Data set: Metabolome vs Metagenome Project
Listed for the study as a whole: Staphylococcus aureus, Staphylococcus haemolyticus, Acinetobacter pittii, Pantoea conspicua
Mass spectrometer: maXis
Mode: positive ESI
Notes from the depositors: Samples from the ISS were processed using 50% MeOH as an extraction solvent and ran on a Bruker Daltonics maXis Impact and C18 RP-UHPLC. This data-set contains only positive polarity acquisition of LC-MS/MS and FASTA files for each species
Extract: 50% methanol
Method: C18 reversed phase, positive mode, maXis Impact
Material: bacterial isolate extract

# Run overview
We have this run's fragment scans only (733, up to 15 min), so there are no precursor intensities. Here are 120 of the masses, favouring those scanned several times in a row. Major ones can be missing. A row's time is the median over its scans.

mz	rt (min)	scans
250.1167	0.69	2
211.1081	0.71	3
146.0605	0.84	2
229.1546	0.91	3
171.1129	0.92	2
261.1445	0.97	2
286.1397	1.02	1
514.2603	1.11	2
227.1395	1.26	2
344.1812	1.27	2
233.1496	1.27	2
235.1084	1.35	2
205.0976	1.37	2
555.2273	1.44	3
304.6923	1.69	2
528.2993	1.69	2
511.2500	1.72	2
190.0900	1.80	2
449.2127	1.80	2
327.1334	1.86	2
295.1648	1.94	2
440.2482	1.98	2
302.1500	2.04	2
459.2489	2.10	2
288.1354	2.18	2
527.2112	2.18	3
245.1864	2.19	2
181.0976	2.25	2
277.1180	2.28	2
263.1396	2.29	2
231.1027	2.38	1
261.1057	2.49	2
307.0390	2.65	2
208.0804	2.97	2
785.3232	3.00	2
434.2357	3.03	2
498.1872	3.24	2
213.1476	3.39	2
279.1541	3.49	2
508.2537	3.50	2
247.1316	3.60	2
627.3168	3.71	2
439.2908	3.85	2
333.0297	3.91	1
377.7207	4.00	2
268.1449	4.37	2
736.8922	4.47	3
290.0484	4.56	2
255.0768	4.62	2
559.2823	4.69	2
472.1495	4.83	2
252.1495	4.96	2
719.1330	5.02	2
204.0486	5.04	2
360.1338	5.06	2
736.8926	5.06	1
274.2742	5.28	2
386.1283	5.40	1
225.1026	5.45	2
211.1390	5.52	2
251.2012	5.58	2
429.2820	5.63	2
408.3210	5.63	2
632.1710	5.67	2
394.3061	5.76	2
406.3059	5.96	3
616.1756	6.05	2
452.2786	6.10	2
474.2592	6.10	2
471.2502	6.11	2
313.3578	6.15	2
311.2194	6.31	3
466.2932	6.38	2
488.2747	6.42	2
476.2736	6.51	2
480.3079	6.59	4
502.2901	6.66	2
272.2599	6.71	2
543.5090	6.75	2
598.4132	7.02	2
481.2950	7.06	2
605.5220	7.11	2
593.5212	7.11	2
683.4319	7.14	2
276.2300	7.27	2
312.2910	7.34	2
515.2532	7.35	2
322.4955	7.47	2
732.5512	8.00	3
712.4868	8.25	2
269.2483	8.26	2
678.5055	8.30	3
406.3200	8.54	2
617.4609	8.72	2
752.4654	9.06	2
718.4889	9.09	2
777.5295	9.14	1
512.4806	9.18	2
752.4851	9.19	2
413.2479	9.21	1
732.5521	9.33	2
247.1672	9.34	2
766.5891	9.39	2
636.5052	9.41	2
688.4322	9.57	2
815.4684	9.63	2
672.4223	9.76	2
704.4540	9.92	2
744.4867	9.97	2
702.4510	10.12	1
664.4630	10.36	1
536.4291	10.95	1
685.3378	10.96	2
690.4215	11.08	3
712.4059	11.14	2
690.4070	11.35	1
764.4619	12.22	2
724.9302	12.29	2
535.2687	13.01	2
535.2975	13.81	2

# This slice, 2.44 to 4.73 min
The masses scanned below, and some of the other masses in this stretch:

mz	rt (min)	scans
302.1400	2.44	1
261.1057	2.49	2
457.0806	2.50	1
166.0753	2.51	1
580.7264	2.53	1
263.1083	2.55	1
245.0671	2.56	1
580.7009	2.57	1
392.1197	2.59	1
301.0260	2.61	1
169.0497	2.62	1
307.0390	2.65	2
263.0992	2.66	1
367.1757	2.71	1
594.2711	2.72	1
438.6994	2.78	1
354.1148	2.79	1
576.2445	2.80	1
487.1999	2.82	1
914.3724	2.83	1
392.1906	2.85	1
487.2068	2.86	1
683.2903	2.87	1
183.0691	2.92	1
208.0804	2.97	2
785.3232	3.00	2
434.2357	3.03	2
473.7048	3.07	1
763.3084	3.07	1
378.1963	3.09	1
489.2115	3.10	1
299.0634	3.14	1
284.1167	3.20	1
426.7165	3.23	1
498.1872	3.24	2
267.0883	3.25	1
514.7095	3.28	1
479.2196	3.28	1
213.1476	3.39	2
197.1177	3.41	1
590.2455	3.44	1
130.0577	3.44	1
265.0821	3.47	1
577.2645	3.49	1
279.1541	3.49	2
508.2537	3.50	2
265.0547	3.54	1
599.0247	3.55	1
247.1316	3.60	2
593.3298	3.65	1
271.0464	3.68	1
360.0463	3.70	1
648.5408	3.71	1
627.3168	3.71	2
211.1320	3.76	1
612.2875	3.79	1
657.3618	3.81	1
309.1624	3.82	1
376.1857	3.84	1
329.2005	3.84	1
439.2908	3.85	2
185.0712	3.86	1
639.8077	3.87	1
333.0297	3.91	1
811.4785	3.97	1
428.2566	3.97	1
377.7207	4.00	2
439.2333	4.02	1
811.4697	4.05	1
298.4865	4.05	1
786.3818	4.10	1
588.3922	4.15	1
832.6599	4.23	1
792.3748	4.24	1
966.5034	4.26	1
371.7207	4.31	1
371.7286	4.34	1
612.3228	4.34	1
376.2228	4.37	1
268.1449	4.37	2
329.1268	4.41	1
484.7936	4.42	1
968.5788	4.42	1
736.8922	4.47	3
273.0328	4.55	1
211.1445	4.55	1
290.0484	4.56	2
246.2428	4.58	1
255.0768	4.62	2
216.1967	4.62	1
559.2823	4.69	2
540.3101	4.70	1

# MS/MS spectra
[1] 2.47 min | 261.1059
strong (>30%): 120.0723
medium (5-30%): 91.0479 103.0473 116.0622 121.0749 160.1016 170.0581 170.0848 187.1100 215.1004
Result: Ranked ion formulas (unconfirmed): C14H17N2OS+ 0.33. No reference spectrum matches.

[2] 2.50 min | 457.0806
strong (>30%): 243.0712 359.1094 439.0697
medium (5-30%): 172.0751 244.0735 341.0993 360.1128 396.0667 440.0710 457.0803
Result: Neutral losses: H2O to 439.0697. No confident formula. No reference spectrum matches.

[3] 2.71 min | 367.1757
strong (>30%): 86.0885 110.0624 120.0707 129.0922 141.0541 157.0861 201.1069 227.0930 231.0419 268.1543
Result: By mass alone: 157.0861 C8H13O3+. No confident formula. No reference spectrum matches.

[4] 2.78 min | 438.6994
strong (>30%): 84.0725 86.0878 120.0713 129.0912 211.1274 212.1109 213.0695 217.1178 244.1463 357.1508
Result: By mass alone: 129.0912 C7H13O2+. No confident formula. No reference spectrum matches.

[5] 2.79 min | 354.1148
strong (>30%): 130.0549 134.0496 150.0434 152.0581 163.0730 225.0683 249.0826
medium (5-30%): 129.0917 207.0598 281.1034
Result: By mass alone: 129.0917 C7H13O2+. No confident formula. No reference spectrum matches.

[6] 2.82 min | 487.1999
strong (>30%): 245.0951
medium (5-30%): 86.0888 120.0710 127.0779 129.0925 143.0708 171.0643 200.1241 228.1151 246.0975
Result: By mass alone: 143.0708 C7H11O3+. No confident formula. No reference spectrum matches.

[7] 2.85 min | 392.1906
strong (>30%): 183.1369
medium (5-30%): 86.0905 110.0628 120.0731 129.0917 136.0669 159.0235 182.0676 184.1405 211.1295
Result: By mass alone: 129.0917 C7H13O2+. No confident formula. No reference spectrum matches.

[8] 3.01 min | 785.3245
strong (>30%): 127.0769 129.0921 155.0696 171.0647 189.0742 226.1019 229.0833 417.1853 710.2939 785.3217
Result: Neutral losses: C2H5NO2 to 710.2939. No confident formula. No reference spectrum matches.

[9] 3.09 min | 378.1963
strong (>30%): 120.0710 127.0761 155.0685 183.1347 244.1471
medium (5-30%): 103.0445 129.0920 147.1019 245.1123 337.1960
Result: By mass alone: 147.1019 C7H15O3+, 127.0761 C7H11O2+. No confident formula. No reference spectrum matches.

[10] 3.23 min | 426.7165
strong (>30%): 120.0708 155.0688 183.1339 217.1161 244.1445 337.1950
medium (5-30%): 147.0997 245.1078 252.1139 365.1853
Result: No confident formula. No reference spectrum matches.

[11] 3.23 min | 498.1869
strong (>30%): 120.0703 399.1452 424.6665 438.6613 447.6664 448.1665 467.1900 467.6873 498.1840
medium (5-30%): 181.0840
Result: No confident formula. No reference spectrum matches.

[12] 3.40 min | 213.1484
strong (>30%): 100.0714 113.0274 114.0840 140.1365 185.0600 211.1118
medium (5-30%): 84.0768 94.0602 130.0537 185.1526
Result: Neutral losses: CO to 185.1526. Best ion formula, uncertain: C12H21O3+. Much of the strong signal is not assigned to this ion.

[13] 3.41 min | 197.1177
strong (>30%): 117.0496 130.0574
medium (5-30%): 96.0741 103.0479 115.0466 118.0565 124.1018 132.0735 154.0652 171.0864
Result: Best ion formula, uncertain: C11H17O3+. Much of the strong signal is not assigned to this ion.

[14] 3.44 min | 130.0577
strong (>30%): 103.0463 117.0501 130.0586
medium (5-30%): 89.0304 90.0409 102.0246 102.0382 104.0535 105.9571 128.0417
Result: Neutral losses: HCN to 103.0463. No confident formula. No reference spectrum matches.

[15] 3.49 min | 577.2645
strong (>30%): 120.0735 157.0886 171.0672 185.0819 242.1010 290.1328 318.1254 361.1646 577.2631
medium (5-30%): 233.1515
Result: No confident formula. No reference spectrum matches.

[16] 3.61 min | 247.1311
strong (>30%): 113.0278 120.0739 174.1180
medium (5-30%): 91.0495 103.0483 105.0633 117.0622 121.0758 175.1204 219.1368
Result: Neutral losses: CO to 219.1368. No confident formula. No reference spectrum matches.

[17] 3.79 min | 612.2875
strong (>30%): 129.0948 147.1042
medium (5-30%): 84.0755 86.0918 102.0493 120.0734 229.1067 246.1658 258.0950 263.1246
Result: Ranked ion formulas (unconfirmed): C34H41F3N3O2S+ 0.21. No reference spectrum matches.

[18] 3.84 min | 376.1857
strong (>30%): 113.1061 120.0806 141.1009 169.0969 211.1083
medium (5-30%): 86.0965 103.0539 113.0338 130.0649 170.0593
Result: By mass alone: 130.0649 C9H8N+, 120.0806 C8H10N+, 113.0338 C4H5N2O2+, 103.0539 C8H7+, 86.0965 C5H12N+. No confident formula. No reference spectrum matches.

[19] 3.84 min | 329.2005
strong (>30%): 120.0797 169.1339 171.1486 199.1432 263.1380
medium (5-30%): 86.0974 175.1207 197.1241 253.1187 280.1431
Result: By mass alone: 169.1339 C9H17N2O+. No confident formula. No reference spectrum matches.

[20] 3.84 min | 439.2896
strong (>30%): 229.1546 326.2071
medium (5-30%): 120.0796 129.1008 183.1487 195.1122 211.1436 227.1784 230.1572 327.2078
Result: Ion C22H39N4O5+, likely [M+H]+ of C22H38N4O5; structure open.

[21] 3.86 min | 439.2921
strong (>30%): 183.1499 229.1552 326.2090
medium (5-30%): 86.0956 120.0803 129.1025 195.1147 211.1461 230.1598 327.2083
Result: Ion C22H39N4O5+, likely [M+H]+ of C22H38N4O5; structure open.

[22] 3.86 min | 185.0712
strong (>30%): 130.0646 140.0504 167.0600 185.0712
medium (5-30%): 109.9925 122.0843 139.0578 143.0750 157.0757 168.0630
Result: Neutral losses: H2O to 167.0600, CO to 157.0757, CH3NO to 140.0504. Ion C11H9N2O+, likely [M+H]+ of C11H8N2O; structure open.

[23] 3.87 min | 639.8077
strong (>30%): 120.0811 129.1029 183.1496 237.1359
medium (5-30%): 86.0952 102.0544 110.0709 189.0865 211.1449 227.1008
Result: By mass alone: 129.1029 C6H13N2O+, 120.0811 C8H10N+, 110.0709 C5H8N3+, 102.0544 C4H8NO2+. No confident formula. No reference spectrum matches.

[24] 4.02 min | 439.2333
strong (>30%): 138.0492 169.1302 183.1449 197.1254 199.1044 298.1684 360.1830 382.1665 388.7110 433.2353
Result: No confident formula. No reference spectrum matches.

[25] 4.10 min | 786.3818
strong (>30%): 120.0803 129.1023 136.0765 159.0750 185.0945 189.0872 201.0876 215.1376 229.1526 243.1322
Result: By mass alone: 136.0765 C8H10NO+, 129.1023 C6H13N2O+, 120.0803 C8H10N+. No confident formula. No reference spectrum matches.

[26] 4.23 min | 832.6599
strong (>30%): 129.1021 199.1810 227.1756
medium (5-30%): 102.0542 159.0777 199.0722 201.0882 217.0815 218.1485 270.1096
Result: By mass alone: 102.0542 C4H8NO2+. No confident formula. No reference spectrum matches.

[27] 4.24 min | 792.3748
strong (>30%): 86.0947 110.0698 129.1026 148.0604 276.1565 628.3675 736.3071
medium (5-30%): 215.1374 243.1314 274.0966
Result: By mass alone: 129.1026 C6H13N2O+. No confident formula. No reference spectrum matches.

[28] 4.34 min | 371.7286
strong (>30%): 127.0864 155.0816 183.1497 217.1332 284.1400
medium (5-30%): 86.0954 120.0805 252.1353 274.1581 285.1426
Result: By mass alone: 120.0805 C8H10N+, 86.0954 C5H12N+. No confident formula. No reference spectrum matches.

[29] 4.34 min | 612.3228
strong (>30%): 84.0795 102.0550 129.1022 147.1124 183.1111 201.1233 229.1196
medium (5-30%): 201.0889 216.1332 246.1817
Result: By mass alone: 147.1124 C6H15N2O2+, 102.0550 C4H8NO2+. No confident formula. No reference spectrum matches.

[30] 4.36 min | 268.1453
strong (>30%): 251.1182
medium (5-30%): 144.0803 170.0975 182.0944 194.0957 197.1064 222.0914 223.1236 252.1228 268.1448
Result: Ion C16H18N3O+, likely [M+H]+ of C16H17N3O; structure open.
Possible structures for C16H17N3O [M+H]+ (probability):
  NC(=O)C1=CN2CCc3c([nH]c4ccccc34)C2CC1 (in silico): 0.15
  none of these: 0.85

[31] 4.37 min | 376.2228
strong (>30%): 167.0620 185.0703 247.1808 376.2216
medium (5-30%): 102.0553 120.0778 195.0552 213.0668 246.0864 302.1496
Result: Neutral losses: C5H7NO3 to 247.1808. Best ion formula, uncertain: C20H30N3O4+.

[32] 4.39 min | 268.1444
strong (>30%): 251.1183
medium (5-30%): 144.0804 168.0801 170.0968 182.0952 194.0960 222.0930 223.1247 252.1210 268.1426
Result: Ion C16H18N3O+, likely [M+H]+ of C16H17N3O; structure open.
Possible structures for C16H17N3O [M+H]+ (probability):
  NC(=O)C1=CN2CCc3c([nH]c4ccccc34)C2CC1 (in silico): 0.15
  none of these: 0.85

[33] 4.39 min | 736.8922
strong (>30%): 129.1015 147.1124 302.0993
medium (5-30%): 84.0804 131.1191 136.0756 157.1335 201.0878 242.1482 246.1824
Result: By mass alone: 147.1124 C6H15N2O2+, 84.0804 C5H10N+. No confident formula. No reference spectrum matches.

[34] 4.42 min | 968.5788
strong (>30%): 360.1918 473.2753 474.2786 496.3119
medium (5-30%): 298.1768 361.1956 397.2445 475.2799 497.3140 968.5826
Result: Ion C49H78N9O11+, likely [M+H]+ of C49H77N9O11; structure open. Likely class: Polypeptides.
Possible structures for C49H77N9O11 [M+H]+ (probability):
  CC(C)CC(NC(=O)C(Cc1ccccc1)NC(=O)C1CCCN1C(=O)C1CCCN1C(=O)C(NC(=O)C(NC(=O)C(NC(=O)C1CCCN1C(=O)C(N)C(C)O)C(C)C)C(C)C)C(C)C)C(=O)O: 0.38
  none of these: 0.62

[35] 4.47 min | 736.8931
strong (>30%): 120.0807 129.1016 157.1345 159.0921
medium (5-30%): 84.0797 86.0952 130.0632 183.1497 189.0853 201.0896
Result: By mass alone: 120.0807 C8H10N+, 84.0797 C5H10N+. No confident formula. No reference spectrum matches.

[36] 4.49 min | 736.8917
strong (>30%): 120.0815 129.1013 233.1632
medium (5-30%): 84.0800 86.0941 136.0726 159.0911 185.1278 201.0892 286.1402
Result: By mass alone: 159.0911 C10H11N2+, 120.0815 C8H10N+, 84.0800 C5H10N+. No confident formula. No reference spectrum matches.

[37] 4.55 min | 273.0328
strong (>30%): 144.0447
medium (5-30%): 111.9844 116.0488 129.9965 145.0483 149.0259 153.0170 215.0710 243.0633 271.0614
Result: Ion C13H9N2O3S+, likely [M+H]+ of C13H8N2O3S; structure open. Likely class: Indoles and derivatives.
Possible structures for C13H8N2O3S [M+H]+ (probability):
  Indolokine A5, O=C(O)c1csc(C(=O)c2c[nH]c3ccccc23)n1: 0.44
  1H-indole-3-carbonyl 1,3-thiazole-4-carboxylate, O=C(OC(=O)c1c[nH]c2ccccc12)c1cscn1: 0.17
  none of these: 0.39

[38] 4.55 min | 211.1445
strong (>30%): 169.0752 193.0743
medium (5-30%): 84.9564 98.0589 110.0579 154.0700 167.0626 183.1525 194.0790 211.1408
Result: Best ion formula, uncertain: C11H19N2O2+. Much of the strong signal is not assigned to this ion.

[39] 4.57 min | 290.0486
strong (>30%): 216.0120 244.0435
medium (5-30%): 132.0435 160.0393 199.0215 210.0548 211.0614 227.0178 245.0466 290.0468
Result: Ion C14H12NO4S+, likely [M+H]+ of C14H11NO4S; structure open. Likely class: Naphthalenes.
Possible structures for C14H11NO4S [M+H]+ (probability):
  O=C1C2=C(SCCC(C(=O)O)N2)C(=O)c2ccccc21 (in silico): 0.20
  none of these: 0.80

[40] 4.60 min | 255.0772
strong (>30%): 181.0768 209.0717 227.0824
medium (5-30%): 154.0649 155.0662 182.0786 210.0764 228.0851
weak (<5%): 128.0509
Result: Ion C14H11N2O3+, likely [M+H]+ of C14H10N2O3; structure open.
Possible structures for C14H10N2O3 [M+H]+ (probability):
  9H-Pyrido(3,4-b)indole-3-carboxylic acid, 1-acetyl-, CC(=O)c1nc(C(=O)O)cc2c1[nH]c1ccccc12: 0.15
  O=C(O)c1cc2c([nH]c3ccccc32)c(C=CO)n1 (in silico): 0.10
  none of these: 0.75

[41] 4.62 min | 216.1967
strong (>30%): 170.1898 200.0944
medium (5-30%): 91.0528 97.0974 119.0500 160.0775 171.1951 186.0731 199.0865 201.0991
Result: Neutral losses: CH2O2 to 170.1898. Best ion formula, uncertain: C12H26NO2+. Much of the strong signal is not assigned to this ion.

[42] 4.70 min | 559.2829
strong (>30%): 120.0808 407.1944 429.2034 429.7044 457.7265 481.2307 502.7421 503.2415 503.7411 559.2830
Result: By mass alone: 120.0808 C8H10N+. No confident formula. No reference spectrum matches.

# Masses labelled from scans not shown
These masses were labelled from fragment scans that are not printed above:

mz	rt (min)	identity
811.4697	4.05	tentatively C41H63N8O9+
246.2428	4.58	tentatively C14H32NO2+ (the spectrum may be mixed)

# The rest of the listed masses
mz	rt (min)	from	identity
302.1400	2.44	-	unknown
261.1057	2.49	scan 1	unknown
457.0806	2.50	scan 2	unknown
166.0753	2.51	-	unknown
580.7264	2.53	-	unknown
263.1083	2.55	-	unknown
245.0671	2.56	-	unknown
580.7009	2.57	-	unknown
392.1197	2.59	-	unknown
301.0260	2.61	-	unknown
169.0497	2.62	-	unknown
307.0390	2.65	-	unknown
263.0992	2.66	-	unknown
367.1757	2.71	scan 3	unknown
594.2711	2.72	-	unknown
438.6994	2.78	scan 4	unknown
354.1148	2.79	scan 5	unknown
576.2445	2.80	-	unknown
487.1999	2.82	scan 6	unknown
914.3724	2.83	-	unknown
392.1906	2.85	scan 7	unknown
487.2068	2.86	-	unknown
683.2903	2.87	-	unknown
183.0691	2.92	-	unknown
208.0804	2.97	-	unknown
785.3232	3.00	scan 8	unknown
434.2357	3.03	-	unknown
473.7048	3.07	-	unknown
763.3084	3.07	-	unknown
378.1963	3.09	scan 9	unknown
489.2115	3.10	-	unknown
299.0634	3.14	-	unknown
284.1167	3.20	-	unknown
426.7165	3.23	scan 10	unknown
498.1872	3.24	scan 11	unknown
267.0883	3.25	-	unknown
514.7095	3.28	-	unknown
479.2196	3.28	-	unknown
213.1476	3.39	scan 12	tentatively C12H21O3+ (the spectrum may be mixed)
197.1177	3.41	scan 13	tentatively C11H17O3+ (the spectrum may be mixed)
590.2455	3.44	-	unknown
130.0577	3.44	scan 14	unknown
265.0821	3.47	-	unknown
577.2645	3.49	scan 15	unknown
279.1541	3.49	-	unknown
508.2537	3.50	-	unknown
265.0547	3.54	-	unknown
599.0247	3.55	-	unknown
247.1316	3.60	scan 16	unknown
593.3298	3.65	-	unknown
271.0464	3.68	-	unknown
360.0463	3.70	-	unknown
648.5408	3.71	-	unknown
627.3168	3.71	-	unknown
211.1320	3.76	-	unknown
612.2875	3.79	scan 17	unknown
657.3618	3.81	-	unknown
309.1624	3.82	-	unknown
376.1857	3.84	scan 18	unknown
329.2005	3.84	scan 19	unknown
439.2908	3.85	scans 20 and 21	probably C22H38N4O5 [M+H]+
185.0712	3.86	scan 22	probably C11H8N2O [M+H]+
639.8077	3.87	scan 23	unknown
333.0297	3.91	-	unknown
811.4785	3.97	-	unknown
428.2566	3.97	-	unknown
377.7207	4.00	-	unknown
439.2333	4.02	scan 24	unknown
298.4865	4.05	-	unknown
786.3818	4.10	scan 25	unknown
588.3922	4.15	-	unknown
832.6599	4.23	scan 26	unknown
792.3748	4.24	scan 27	unknown
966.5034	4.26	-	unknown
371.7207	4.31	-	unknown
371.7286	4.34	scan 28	unknown
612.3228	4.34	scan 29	unknown
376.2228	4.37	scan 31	tentatively C20H30N3O4+
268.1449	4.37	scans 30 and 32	probably C16H17N3O [M+H]+
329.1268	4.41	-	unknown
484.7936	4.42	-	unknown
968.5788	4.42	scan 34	probably C49H77N9O11 [M+H]+
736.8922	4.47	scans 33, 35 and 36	unknown
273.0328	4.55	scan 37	probably C13H8N2O3S [M+H]+
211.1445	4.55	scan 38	tentatively C11H19N2O2+ (the spectrum may be mixed)
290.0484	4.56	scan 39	probably C14H11NO4S [M+H]+
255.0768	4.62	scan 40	probably C14H10N2O3 [M+H]+
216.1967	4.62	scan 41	tentatively C12H26NO2+ (the spectrum may be mixed)
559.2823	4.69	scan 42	unknown
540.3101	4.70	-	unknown